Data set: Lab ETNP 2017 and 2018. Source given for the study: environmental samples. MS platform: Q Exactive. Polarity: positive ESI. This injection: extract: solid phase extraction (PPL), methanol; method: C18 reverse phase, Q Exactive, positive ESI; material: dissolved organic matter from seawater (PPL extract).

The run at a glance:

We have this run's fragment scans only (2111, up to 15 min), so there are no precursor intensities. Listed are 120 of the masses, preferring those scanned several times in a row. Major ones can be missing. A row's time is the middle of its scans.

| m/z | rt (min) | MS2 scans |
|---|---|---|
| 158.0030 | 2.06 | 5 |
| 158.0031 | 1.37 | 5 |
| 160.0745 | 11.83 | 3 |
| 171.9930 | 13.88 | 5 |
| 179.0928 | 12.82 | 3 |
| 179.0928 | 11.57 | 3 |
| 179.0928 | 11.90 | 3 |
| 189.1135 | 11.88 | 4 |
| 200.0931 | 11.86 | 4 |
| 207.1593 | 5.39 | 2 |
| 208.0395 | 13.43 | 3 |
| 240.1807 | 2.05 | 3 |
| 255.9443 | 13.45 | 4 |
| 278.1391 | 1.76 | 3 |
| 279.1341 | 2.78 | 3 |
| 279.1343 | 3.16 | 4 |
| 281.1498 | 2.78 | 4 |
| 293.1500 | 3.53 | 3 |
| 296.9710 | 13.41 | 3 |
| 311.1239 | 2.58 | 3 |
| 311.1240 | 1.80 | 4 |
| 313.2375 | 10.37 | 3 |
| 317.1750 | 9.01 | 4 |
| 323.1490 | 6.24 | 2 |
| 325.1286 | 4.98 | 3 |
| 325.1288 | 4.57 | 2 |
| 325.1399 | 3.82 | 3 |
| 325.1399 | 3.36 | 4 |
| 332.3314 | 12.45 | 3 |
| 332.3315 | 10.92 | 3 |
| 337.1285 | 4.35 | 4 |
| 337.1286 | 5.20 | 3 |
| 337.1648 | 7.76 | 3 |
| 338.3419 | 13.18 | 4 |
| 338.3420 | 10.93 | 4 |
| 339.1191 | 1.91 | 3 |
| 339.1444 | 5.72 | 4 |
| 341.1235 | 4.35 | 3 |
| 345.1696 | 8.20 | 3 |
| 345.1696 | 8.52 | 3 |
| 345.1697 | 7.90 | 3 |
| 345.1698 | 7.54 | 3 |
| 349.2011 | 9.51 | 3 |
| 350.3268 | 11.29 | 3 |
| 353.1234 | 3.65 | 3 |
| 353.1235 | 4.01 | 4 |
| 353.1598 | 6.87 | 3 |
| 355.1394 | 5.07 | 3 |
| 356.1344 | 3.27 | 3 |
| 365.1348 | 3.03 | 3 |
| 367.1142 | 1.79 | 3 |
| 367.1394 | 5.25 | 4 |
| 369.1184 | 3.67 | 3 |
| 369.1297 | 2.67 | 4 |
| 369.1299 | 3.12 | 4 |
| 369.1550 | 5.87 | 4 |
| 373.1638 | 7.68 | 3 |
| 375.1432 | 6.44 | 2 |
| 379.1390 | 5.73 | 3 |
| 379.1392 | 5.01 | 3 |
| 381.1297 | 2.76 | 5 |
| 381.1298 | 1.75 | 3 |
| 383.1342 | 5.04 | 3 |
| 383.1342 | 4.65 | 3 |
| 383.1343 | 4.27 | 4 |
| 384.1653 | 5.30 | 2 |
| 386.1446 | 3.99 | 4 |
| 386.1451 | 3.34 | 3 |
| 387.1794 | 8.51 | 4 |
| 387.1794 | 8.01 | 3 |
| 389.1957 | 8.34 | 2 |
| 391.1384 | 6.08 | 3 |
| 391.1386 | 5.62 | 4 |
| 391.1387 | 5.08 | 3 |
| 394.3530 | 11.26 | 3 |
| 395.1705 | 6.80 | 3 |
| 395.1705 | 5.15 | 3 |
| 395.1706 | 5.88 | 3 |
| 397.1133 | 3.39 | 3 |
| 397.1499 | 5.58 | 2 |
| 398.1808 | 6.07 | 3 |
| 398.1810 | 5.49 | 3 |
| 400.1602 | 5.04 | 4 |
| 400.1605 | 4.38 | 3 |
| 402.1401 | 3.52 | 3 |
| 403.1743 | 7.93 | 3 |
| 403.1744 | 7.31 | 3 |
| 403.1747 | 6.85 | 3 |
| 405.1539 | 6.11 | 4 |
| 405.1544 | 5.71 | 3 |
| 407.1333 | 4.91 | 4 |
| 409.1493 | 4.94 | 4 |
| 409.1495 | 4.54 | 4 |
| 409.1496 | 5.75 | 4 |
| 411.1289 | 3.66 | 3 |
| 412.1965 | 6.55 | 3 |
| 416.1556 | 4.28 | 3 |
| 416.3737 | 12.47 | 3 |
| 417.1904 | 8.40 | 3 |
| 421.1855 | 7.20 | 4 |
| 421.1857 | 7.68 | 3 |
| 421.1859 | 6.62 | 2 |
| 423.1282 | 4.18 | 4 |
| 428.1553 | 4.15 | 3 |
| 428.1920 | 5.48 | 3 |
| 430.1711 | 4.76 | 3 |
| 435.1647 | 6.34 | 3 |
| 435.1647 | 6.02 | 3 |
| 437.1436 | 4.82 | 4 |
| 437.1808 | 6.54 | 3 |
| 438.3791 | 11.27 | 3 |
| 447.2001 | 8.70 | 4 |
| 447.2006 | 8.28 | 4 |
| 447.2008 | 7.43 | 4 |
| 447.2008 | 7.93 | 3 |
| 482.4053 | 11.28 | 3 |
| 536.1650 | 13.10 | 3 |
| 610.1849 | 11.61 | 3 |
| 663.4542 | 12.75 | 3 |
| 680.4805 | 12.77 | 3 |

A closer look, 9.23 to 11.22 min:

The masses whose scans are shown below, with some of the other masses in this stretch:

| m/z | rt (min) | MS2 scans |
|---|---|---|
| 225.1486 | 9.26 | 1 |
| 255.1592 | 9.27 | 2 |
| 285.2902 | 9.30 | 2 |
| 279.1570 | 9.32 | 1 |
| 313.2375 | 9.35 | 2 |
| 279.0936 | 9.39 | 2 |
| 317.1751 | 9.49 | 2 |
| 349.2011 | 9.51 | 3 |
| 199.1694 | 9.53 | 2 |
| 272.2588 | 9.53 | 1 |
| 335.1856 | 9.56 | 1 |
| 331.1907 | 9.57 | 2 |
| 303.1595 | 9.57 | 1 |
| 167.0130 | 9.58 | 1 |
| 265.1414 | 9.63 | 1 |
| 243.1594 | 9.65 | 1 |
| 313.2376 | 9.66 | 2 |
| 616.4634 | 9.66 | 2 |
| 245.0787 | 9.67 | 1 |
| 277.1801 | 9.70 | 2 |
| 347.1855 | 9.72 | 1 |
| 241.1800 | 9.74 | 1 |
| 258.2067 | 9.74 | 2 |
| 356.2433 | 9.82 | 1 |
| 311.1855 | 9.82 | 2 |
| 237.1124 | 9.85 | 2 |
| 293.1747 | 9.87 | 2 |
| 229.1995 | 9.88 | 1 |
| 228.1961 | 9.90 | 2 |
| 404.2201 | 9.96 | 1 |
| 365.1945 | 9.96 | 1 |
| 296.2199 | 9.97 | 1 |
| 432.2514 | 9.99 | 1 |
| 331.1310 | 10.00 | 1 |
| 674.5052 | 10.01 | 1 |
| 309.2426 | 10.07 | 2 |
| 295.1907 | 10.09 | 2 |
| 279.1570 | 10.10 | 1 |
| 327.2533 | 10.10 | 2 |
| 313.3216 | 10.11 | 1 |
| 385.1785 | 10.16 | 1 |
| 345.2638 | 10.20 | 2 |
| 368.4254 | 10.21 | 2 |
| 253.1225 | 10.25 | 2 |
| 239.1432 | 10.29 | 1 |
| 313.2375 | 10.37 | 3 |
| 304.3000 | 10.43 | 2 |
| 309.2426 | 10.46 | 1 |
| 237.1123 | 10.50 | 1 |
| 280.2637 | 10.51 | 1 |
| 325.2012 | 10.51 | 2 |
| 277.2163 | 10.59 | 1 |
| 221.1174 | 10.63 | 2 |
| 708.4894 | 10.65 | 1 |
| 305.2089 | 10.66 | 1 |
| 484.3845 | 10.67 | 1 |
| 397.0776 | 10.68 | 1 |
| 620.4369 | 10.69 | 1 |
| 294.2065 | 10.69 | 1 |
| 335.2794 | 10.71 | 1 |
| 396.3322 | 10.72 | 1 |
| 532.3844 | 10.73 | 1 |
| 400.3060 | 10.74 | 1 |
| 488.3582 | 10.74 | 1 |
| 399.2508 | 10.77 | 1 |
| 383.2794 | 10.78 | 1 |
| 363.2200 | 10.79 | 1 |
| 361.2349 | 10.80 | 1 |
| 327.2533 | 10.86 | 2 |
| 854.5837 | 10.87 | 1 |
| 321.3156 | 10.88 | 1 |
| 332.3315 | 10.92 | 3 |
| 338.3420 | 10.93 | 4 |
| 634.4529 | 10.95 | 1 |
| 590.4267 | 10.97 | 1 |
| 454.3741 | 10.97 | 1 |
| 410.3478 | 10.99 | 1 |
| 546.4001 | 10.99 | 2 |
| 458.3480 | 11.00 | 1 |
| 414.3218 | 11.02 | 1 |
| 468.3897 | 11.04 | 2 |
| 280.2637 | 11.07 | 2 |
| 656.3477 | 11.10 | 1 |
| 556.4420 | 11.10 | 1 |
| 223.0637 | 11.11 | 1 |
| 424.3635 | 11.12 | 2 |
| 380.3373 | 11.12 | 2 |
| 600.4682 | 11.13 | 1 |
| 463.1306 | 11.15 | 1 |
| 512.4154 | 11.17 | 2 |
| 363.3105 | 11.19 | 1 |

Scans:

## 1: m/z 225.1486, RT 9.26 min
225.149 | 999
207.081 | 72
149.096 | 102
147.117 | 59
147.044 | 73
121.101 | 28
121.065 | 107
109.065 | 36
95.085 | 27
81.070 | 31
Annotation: Likely formula C13H20O3 ([M+H]+, ion C13H21O3+). A better scan would help confirm this. Confidence 0.81.
Fragment ions: 225.149 precursor; 149.096 C10H13O+ loss of C3H8O2; 147.117 C11H15+ loss of C2H6O3; 121.101 C9H13+; 121.065 C8H9O+; 109.065 C7H9O+; 95.085 C7H11+; 81.070 C6H9+

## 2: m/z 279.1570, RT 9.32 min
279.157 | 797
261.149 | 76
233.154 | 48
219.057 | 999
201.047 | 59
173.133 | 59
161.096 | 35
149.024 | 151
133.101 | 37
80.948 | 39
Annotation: Tentative composition C14H24NaO4+. Another ion of the same compound would help confirm this.

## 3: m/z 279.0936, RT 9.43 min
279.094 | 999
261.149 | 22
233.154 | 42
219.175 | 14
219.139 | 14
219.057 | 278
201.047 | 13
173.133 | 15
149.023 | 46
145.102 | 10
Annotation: The ion is C18H16OP+.

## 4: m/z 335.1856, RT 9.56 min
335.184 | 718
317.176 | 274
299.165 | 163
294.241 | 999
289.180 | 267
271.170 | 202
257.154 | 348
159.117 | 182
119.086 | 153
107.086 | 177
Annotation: The ion is C19H27O5+. Confidence 0.99.
Fragment ions: 335.184 precursor; 317.176 C19H25O4+ loss of H2O; 299.165 C19H23O3+ loss of 2 H2O; 289.180 C18H25O3+ loss of CH2O2; 271.170 C18H23O2+ loss of CH2O2 + H2O; 257.154 C17H21O2+ loss of C2H6O3; 159.117 C12H15+; 119.086 C9H11+; 107.086 C8H11+

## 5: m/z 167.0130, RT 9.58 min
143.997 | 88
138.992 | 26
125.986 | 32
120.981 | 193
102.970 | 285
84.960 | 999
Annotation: Reads as inorganic or metal-containing ion. Confidence 0.80.

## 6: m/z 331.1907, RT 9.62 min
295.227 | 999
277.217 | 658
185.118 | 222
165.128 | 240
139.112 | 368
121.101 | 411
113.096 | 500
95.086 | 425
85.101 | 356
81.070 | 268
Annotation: The ion is C20H27O4+. Confidence 0.99.
Fragment ions: 185.118 C10H17O3+; 165.128 C11H17O+; 139.112 C9H15O+; 121.101 C9H13+; 113.096 C7H13O+; 95.086 C7H11+; 85.101 C6H13+; 81.070 C6H9+

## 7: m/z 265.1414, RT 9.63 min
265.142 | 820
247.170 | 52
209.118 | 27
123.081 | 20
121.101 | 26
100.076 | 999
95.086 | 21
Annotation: The ion is C13H22NaO4+. Another ion of the same compound would help confirm this.

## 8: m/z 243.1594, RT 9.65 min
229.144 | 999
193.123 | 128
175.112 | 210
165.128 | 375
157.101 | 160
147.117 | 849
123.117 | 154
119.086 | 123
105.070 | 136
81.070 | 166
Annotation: A weak lead: FA 12:2;O2 methyl ester, C13H22O4, [M+H]+. Confidence 0.55.
Fragment ions: 229.144 C12H21O4+ loss of CH2; 193.123 C12H17O2+; 175.112 C12H15O+; 165.128 C11H17O+ loss of C2H6O3; 157.101 C12H13+; 147.117 C11H15+; 123.117 C9H15+; 119.086 C9H11+; 105.070 C8H9+; 81.070 C6H9+

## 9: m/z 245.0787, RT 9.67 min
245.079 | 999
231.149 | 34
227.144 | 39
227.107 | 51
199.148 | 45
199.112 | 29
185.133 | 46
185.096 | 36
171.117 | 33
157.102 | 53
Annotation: Tentative composition C12H14NaO4+.

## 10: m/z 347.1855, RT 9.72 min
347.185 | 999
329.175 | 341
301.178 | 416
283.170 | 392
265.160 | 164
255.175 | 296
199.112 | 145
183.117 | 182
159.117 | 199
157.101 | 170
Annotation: Likely formula C20H26O5 ([M+H]+, ion C20H27O5+). Confidence 0.85.
Fragment ions: 347.185 precursor; 329.175 C20H25O4+ loss of H2O; 283.170 C19H23O2+ loss of CH2O2 + H2O; 265.160 C19H21O+; 255.175 C18H23O+ loss of C2H4O4; 199.112 C14H15O+; 183.117 C14H15+; 159.117 C12H15+; 157.101 C12H13+

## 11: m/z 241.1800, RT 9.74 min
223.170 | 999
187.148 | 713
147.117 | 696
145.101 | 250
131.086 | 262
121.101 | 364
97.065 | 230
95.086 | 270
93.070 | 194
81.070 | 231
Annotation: A weak lead: FA 14:2;O, C14H24O3, [M+H]+. Confidence 0.51.
Fragment ions: 223.170 C14H23O2+ loss of H2O; 187.148 C14H19+ loss of 3 H2O; 147.117 C11H15+; 145.101 C11H13+; 131.086 C10H11+; 121.101 C9H13+; 97.065 C6H9O+; 95.086 C7H11+; 93.070 C7H9+; 81.070 C6H9+

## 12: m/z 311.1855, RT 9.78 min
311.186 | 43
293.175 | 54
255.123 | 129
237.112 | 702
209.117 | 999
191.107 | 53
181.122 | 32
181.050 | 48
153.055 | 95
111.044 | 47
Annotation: Tentative composition C17H27O5+. Confidence 0.83.
Fragment ions: 311.186 precursor; 293.175 C17H25O4+ loss of H2O; 255.123 C13H19O5+ loss of C4H8; 237.112 C13H17O4+ loss of C4H10O; 209.117 C12H17O3+; 191.107 C12H15O2+; 181.050 C9H9O4+; 153.055 C8H9O3+; 111.044 C6H7O2+

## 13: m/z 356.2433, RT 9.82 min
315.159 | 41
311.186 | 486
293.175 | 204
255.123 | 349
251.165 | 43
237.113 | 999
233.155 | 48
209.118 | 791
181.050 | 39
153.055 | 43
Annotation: Likely formula C19H30O5 ([M+NH4]+, ion C19H34NO5+). Confidence 0.87.
Fragment ions: 311.186 C17H27O5+ loss of C2H7N; 293.175 C17H25O4+; 255.123 C13H19O5+; 251.165 C15H23O3+; 209.118 C12H17O3+; 153.055 C8H9O3+

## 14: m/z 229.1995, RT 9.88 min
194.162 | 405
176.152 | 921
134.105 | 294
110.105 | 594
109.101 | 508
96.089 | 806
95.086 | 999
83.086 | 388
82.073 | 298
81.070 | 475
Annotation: The ion is C13H26NO2+. What was isolated is the M+1 isotope of that ion.

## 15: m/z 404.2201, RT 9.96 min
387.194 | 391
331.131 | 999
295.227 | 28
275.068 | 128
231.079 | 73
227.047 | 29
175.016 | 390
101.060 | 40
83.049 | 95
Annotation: Reads as metal adduct ion. Confidence 0.57.

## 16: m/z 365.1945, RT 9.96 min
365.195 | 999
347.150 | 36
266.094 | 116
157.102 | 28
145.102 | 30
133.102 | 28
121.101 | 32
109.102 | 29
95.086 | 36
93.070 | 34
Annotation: Tentative composition C20H29O6+. A better scan would help confirm this. Confidence 0.65.
Fragment ions: 365.195 precursor; 157.102 C12H13+; 145.102 C11H13+; 133.102 C10H13+; 121.101 C9H13+; 109.102 C8H13+; 95.086 C7H11+; 93.070 C7H9+

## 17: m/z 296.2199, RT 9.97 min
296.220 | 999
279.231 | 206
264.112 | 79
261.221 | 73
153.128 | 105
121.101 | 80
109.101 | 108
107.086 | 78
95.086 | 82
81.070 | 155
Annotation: Low-mass fragments fit 95.086 C7H11+, 81.070 C6H9+.

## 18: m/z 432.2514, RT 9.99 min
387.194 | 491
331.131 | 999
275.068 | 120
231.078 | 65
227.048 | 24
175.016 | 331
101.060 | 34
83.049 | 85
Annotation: Candidate ion formulas, none certain: C21H39NO6P+ 0.61. If right, neutral C21H38NO6P, [M+H]+. Under C21H39NO6P+: assigned product ions: 387.194 C19H32O6P+, 331.131 C15H24O6P+, 275.068 C11H16O6P+, 231.078 C10H16O4P+, 175.016 C6H8O4P+, 83.049 C5H7O+. Mass differences fit C2H7N to 387.194.

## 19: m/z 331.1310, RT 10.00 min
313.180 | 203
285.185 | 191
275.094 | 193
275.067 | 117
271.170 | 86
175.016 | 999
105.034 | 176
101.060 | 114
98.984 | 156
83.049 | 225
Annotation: Candidate ion formulas, none certain: C15H24O6P+ 0.40. Mass differences fit C4H8 to 275.067. Low-mass fragments fit 101.060 C5H9O2+, 83.049 C5H7O+.

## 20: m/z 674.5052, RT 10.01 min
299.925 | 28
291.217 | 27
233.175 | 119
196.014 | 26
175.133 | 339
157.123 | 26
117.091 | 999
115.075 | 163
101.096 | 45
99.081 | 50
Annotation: [M+NH4]+ of C33H68O12, probably PPG (11), CC(O)COC(C)COC(C)COC(C)COC(C)COC(C)COC(C)COC(C)COC(C)COC(C)COC(C)CO. Confidence 0.71.
Candidates for C33H68O12 [M+NH4]+, with the chance of each: PPG (11), CC(O)COC(C)COC(C)COC(C)COC(C)COC(C)COC(C)COC(C)COC(C)COC(C)COC(C)CO 0.71; not listed 0.29
Fragment ions: 233.175 C12H25O4+; 175.133 C9H19O3+; 117.091 C6H13O2+; 115.075 C6H11O2+; 101.096 C6H13O+; 99.081 C6H11O+

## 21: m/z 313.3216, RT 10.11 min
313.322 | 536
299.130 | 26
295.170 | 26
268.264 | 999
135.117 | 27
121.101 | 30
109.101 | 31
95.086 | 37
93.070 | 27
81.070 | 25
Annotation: [M+H]+ of C19H40N2O; a weak lead is N-[3-(dimethylamino)propyl]tetradecanamide, CCCCCCCCCCCCCC(=O)NCCCN(C)C or something close to it. Confidence 0.61.
Fragment ions: 313.322 precursor; 268.264 C17H34NO+ loss of C2H7N

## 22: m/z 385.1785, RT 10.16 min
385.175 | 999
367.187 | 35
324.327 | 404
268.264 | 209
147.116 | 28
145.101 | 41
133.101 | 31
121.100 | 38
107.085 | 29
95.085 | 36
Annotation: Low-mass fragments fit 145.101 C11H13+, 107.085 C8H11+, 95.085 C7H11+.

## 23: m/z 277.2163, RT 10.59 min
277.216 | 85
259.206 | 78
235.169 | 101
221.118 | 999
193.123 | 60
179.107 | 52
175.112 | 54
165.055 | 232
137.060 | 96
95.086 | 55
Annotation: The ion is C18H29O2+. May be an in-source fragment. Some main peaks are unassigned, so the spectrum may be mixed.

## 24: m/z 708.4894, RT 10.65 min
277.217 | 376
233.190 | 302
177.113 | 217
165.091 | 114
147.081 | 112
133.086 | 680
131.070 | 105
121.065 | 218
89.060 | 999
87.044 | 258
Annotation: [M+NH4]+ of C36H66O12; best candidate, uncertain: Octoxynol-11, CC(C)(C)CC(C)(C)c1ccc(OCCOCCOCCOCCOCCOCCOCCOCCOCCOCCOCCO)cc1. Confidence 0.58.
Candidates for C36H66O12 [M+NH4]+, with the chance of each: Octoxynol-11, CC(C)(C)CC(C)(C)c1ccc(OCCOCCOCCOCCOCCOCCOCCOCCOCCOCCOCCO)cc1 0.58; CCCCCCCCc1ccc(OCCOCCOCCOCCOCCOCCOCCOCCOCCOCCOCCO)cc1 0.08; not listed 0.34
Fragment ions: 277.217 C18H29O2+; 233.190 C16H25O+; 177.113 C8H17O4+; 165.091 C10H13O2+; 147.081 C10H11O+; 133.086 C6H13O3+; 131.070 C6H11O3+; 121.065 C8H9O+; 89.060 C4H9O2+; 87.044 C4H7O2+

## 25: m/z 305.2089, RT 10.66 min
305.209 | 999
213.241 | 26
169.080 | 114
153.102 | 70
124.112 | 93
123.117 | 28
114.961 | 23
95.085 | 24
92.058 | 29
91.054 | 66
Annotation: The ion is C17H30NaO3+. Another ion of the same compound would help confirm this.

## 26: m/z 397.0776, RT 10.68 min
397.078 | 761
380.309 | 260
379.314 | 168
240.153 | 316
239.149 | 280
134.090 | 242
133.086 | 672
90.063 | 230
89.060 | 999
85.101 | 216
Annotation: Low-mass fragments fit 133.086 C6H13O3+, 89.060 C4H9O2+, 85.101 C6H13+. Possible markers: 133.086 (polyethylene glycol unit), 89.060 (polyethylene glycol unit).

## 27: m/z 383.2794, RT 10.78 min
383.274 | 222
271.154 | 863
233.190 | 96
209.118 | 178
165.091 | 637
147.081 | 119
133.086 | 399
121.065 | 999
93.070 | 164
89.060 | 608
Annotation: [M+H]+ of C22H38O5, probably Triton X-45(n=4), CC(C)(C)CC(C)(C)c1ccc(OCCOCCOCCOCCO)cc1. Confidence 0.75.
Candidates for C22H38O5 [M+H]+, with the chance of each: Triton X-45(n=4), CC(C)(C)CC(C)(C)c1ccc(OCCOCCOCCOCCO)cc1 0.75; not listed 0.25
Fragment ions: 271.154 C14H23O5+; 233.190 C16H25O+; 209.118 C12H17O3+; 165.091 C10H13O2+; 147.081 C10H11O+; 121.065 C8H9O+; 93.070 C7H9+

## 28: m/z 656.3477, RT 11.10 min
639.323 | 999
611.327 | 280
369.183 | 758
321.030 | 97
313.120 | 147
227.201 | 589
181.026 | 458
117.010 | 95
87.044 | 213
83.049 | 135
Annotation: Candidate ion formulas, none certain: C33H56NO8P2+ 0.39. Mass differences fit CH3NO to 611.327. Low-mass fragments fit 87.044 C4H7O2+, 83.049 C5H7O+.

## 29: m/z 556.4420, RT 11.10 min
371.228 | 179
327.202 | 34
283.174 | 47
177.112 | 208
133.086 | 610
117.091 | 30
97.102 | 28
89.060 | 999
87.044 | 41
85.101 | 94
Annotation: Likely Octaethylene glycol monododecyl ether, CCCCCCCCCCCCOCCOCCOCCOCCOCCOCCOCCOCCO or a close isomer (C28H58O9, [M+NH4]+). Confidence 0.73.
Fragment ions: 371.228 C16H35O9+; 283.174 C12H27O7+; 177.112 C8H17O4+; 133.086 C6H13O3+; 89.060 C4H9O2+; 87.044 C4H7O2+; 85.101 C6H13+

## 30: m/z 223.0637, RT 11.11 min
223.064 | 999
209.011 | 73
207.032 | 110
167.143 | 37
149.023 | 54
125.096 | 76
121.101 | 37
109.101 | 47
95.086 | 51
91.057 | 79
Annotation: Tentative composition C8H15O5S+. Confidence 0.58.
Fragment ions: 223.064 precursor; 207.032 C7H11O5S+ loss of CH4; 125.096 C8H13O+ loss of H2O4S; 109.101 C8H13+; 95.086 C7H11+; 91.057 C4H11S+

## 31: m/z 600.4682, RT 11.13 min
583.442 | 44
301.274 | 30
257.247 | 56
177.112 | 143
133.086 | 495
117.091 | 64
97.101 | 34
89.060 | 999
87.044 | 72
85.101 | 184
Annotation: [M+NH4]+ of C30H62O10; a weak lead is CCCCCCCCCCOCC(C)OCC(C)OCCOCCOCCOCCOCCOCCOCCO or something close to it. Confidence 0.50. Class: Organooxygen compounds.
Fragment ions: 583.442 C30H63O10+ loss of NH3; 257.247 C16H33O2+; 177.112 C8H17O4+; 133.086 C6H13O3+; 117.091 C6H13O2+; 89.060 C4H9O2+; 87.044 C4H7O2+; 85.101 C6H13+

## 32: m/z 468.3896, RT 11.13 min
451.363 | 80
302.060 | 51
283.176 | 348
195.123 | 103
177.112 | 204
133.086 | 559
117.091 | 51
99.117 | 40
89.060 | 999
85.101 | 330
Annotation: Likely formula C24H50O7 ([M+NH4]+, ion C24H54NO7+). Confidence 0.82.
Candidates for C24H50O7 [M+NH4]+, with the chance of each: Hexaethylene glycol monododecyl ether, CCCCCCCCCCCCOCCOCCOCCOCCOCCOCCO 0.38; CCCCCCCCCCC(C)OCCOCCOCCOCCOCCOCCO (in silico) 0.05; not listed 0.57
Fragment ions: 451.363 C24H51O7+ loss of NH3; 283.176 C12H27O7+; 195.123 C8H19O5+; 117.091 C6H13O2+; 85.101 C6H13+

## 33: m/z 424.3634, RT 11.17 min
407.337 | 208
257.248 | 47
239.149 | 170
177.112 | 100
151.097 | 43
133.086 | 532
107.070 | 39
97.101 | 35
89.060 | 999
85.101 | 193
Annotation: Likely Laureth-5, CCCCCCCCCCCCOCCOCCOCCOCCOCCO or a close isomer (C22H46O6, [M+NH4]+). Confidence 0.82.
Fragment ions: 407.337 C22H47O6+ loss of NH3; 239.149 C10H23O6+; 151.097 C6H15O4+; 85.101 C6H13+

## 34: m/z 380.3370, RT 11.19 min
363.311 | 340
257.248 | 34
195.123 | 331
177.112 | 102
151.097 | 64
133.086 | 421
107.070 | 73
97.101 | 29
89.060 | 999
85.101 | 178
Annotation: Likely 3,6,9,12-Tetraoxatetracosan-1-ol, CCCCCCCCCCCCOCCOCCOCCOCCO or a close isomer (C20H42O5, [M+NH4]+). Confidence 0.83. Class: Organooxygen compounds.
Fragment ions: 363.311 C20H43O5+ loss of NH3; 195.123 C8H19O5+; 151.097 C6H15O4+; 107.070 C4H11O3+; 85.101 C6H13+

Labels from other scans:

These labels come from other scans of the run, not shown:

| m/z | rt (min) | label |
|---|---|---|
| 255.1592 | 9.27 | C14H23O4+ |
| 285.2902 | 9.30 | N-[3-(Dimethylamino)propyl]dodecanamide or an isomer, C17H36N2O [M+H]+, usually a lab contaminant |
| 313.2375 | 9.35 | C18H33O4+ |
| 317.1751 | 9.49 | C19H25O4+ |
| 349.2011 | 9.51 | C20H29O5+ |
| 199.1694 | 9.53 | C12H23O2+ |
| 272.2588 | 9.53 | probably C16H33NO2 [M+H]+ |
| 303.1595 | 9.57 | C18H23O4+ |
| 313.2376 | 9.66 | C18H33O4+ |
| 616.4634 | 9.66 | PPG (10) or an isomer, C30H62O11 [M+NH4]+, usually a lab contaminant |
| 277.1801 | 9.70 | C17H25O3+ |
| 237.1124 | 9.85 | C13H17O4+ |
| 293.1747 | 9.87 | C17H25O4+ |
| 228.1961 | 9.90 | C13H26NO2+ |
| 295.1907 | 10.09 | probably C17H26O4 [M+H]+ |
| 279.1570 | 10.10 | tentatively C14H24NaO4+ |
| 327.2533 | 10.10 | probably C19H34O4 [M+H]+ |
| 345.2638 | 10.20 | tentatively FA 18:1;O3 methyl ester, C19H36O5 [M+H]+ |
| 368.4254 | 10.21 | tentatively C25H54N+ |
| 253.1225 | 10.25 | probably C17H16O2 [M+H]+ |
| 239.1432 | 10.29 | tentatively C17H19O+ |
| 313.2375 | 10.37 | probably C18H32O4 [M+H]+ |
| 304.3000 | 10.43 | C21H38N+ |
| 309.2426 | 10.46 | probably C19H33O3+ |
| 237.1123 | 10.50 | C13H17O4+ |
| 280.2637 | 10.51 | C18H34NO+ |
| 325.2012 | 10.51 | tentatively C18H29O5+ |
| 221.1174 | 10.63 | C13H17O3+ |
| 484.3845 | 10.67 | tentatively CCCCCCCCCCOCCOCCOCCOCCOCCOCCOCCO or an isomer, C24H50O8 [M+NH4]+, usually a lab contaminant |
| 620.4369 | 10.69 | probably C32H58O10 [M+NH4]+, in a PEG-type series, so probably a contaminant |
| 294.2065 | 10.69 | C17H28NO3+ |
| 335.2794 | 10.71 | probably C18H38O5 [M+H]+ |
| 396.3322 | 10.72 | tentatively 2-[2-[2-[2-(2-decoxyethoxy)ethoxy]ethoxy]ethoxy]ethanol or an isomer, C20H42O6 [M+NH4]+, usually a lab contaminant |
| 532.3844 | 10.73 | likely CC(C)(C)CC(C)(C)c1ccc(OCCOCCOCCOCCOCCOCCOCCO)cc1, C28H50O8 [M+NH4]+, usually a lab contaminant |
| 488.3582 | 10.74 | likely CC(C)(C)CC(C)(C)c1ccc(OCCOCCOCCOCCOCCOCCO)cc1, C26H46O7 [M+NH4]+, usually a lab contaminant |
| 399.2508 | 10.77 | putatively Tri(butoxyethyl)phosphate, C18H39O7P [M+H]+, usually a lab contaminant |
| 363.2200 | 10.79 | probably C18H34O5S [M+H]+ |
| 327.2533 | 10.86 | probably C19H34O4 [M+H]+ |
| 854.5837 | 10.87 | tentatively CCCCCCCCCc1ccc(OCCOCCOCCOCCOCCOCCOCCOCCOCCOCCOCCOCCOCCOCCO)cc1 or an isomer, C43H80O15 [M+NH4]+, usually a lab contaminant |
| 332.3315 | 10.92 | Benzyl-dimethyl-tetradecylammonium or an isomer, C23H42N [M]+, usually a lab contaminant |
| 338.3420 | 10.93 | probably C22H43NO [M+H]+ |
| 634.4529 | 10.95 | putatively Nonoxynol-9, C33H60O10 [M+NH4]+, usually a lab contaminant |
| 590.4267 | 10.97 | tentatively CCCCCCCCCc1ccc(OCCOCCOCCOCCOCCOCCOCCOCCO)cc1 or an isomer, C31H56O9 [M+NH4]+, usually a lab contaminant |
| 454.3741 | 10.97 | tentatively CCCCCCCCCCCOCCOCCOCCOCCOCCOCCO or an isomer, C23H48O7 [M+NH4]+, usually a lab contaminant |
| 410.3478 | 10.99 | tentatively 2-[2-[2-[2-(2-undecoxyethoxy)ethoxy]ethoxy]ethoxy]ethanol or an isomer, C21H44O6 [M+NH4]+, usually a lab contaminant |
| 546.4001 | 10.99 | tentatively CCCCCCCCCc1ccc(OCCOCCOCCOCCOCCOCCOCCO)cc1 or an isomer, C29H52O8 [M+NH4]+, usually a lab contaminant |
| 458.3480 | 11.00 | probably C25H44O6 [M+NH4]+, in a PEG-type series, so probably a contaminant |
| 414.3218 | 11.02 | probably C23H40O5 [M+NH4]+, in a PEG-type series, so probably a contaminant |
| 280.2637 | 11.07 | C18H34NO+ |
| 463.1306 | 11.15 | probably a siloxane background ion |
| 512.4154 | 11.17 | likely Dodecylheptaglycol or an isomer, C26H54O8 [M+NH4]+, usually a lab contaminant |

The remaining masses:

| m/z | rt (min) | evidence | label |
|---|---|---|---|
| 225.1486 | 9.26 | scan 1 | probably C13H20O3 [M+H]+ |
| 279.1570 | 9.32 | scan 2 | tentatively C14H24NaO4+ |
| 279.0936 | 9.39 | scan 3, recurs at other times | probably C18H16OP+ (perhaps background, or a peak's tail) |
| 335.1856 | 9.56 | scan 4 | C19H27O5+ |
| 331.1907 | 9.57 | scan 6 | C20H27O4+ |
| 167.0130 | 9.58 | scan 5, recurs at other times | probably an inorganic or metal-containing ion (perhaps background, or a peak's tail) |
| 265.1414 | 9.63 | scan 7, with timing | probably [M+Na]+ of the molecule that gives 243.1594 (tentatively FA 12:2;O2 methyl ester) |
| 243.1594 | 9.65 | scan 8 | tentatively FA 12:2;O2 methyl ester, C13H22O4 [M+H]+ |
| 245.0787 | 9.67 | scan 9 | tentatively C12H14NaO4+ |
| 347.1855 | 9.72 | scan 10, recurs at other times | probably C20H26O5 [M+H]+ (perhaps background, or a peak's tail) |
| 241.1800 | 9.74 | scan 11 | tentatively FA 14:2;O, C14H24O3 [M+H]+ |
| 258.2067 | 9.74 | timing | probably [M+NH4]+ of the molecule that gives 241.1800 (tentatively FA 14:2;O) |
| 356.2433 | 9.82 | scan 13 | probably C19H30O5 [M+NH4]+ |
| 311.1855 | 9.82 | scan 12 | tentatively C17H27O5+ |
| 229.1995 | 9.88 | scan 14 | perhaps an isotope peak of C13H26NO2+ |
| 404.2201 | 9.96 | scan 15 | probably a metal adduct ion |
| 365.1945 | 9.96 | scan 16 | tentatively C20H29O6+ |
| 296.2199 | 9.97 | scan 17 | unassigned |
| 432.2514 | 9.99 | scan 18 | unassigned |
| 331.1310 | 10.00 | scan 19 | unassigned |
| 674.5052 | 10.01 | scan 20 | likely PPG (11), C33H68O12 [M+NH4]+, usually a lab contaminant |
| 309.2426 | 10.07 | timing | probably [M+H-H2O]+ of the molecule that gives 327.2533 (C19H34O4) |
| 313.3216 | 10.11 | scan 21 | tentatively N-[3-(dimethylamino)propyl]tetradecanamide or an isomer, C19H40N2O [M+H]+, usually a lab contaminant |
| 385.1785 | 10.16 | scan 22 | unassigned |
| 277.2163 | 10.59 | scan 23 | probably C18H29O2+ (the spectrum may be mixed) |
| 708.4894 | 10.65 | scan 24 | tentatively Octoxynol-11, C36H66O12 [M+NH4]+, usually a lab contaminant |
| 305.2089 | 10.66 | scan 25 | probably C17H30NaO3+ |
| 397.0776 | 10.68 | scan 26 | unassigned |
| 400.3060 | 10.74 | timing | probably [M+NH4]+ of the molecule that gives 383.2794 (likely Triton X-45(n=4)), usually a lab contaminant |
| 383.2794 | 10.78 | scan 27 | likely Triton X-45(n=4), C22H38O5 [M+H]+, usually a lab contaminant |
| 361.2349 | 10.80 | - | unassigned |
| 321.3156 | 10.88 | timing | probably [M+H-NH3]+ of the molecule that gives 338.3420 (C22H43NO) |
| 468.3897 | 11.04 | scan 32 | probably C24H50O7 [M+NH4]+, in a PEG-type series, so probably a contaminant |
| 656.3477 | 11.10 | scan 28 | unassigned |
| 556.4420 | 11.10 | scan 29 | likely Octaethylene glycol monododecyl ether or an isomer, C28H58O9 [M+NH4]+, usually a lab contaminant |
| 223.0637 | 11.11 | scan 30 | tentatively C8H15O5S+ |
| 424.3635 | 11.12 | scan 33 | likely Laureth-5 or an isomer, C22H46O6 [M+NH4]+, usually a lab contaminant |
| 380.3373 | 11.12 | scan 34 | likely 3,6,9,12-Tetraoxatetracosan-1-ol or an isomer, C20H42O5 [M+NH4]+, usually a lab contaminant |
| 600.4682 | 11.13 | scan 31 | tentatively CCCCCCCCCCOCC(C)OCC(C)OCCOCCOCCOCCOCCOCCOCCO or an isomer, C30H62O10 [M+NH4]+, usually a lab contaminant |
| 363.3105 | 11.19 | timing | probably [M+H]+ of the molecule that gives 380.3373 (likely 3,6,9,12-Tetraoxatetracosan-1-ol or an isomer), usually a lab contaminant |

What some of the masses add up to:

- At 9.65 min, 2 masses probably come from one molecule, tentatively FA 12:2;O2 methyl ester (C13H22O4): 243.1594 [M+H]+ and 265.1414 [M+Na]+.
- At 9.74 min, 2 masses probably come from one molecule, tentatively FA 14:2;O (C14H24O3): 241.1800 [M+H]+ and 258.2067 [M+NH4]+.
- At 10.10 min, 2 masses probably come from one molecule, C19H34O4: 327.2533 [M+H]+ and 309.2426 [M+H-H2O]+.
- At 10.78 min, 2 masses probably come from one molecule, likely Triton X-45(n=4) (C22H38O5), usually a lab contaminant: 383.2794 [M+H]+ and 400.3060 [M+NH4]+.
- At 10.93 min, 2 masses probably come from one molecule, C22H43NO: 338.3420 [M+H]+ and 321.3156 [M+H-NH3]+.
- At 11.12 min, 2 masses probably come from one molecule, likely 3,6,9,12-Tetraoxatetracosan-1-ol or an isomer (C20H42O5), usually a lab contaminant: 380.3373 [M+NH4]+ and 363.3105 [M+H]+.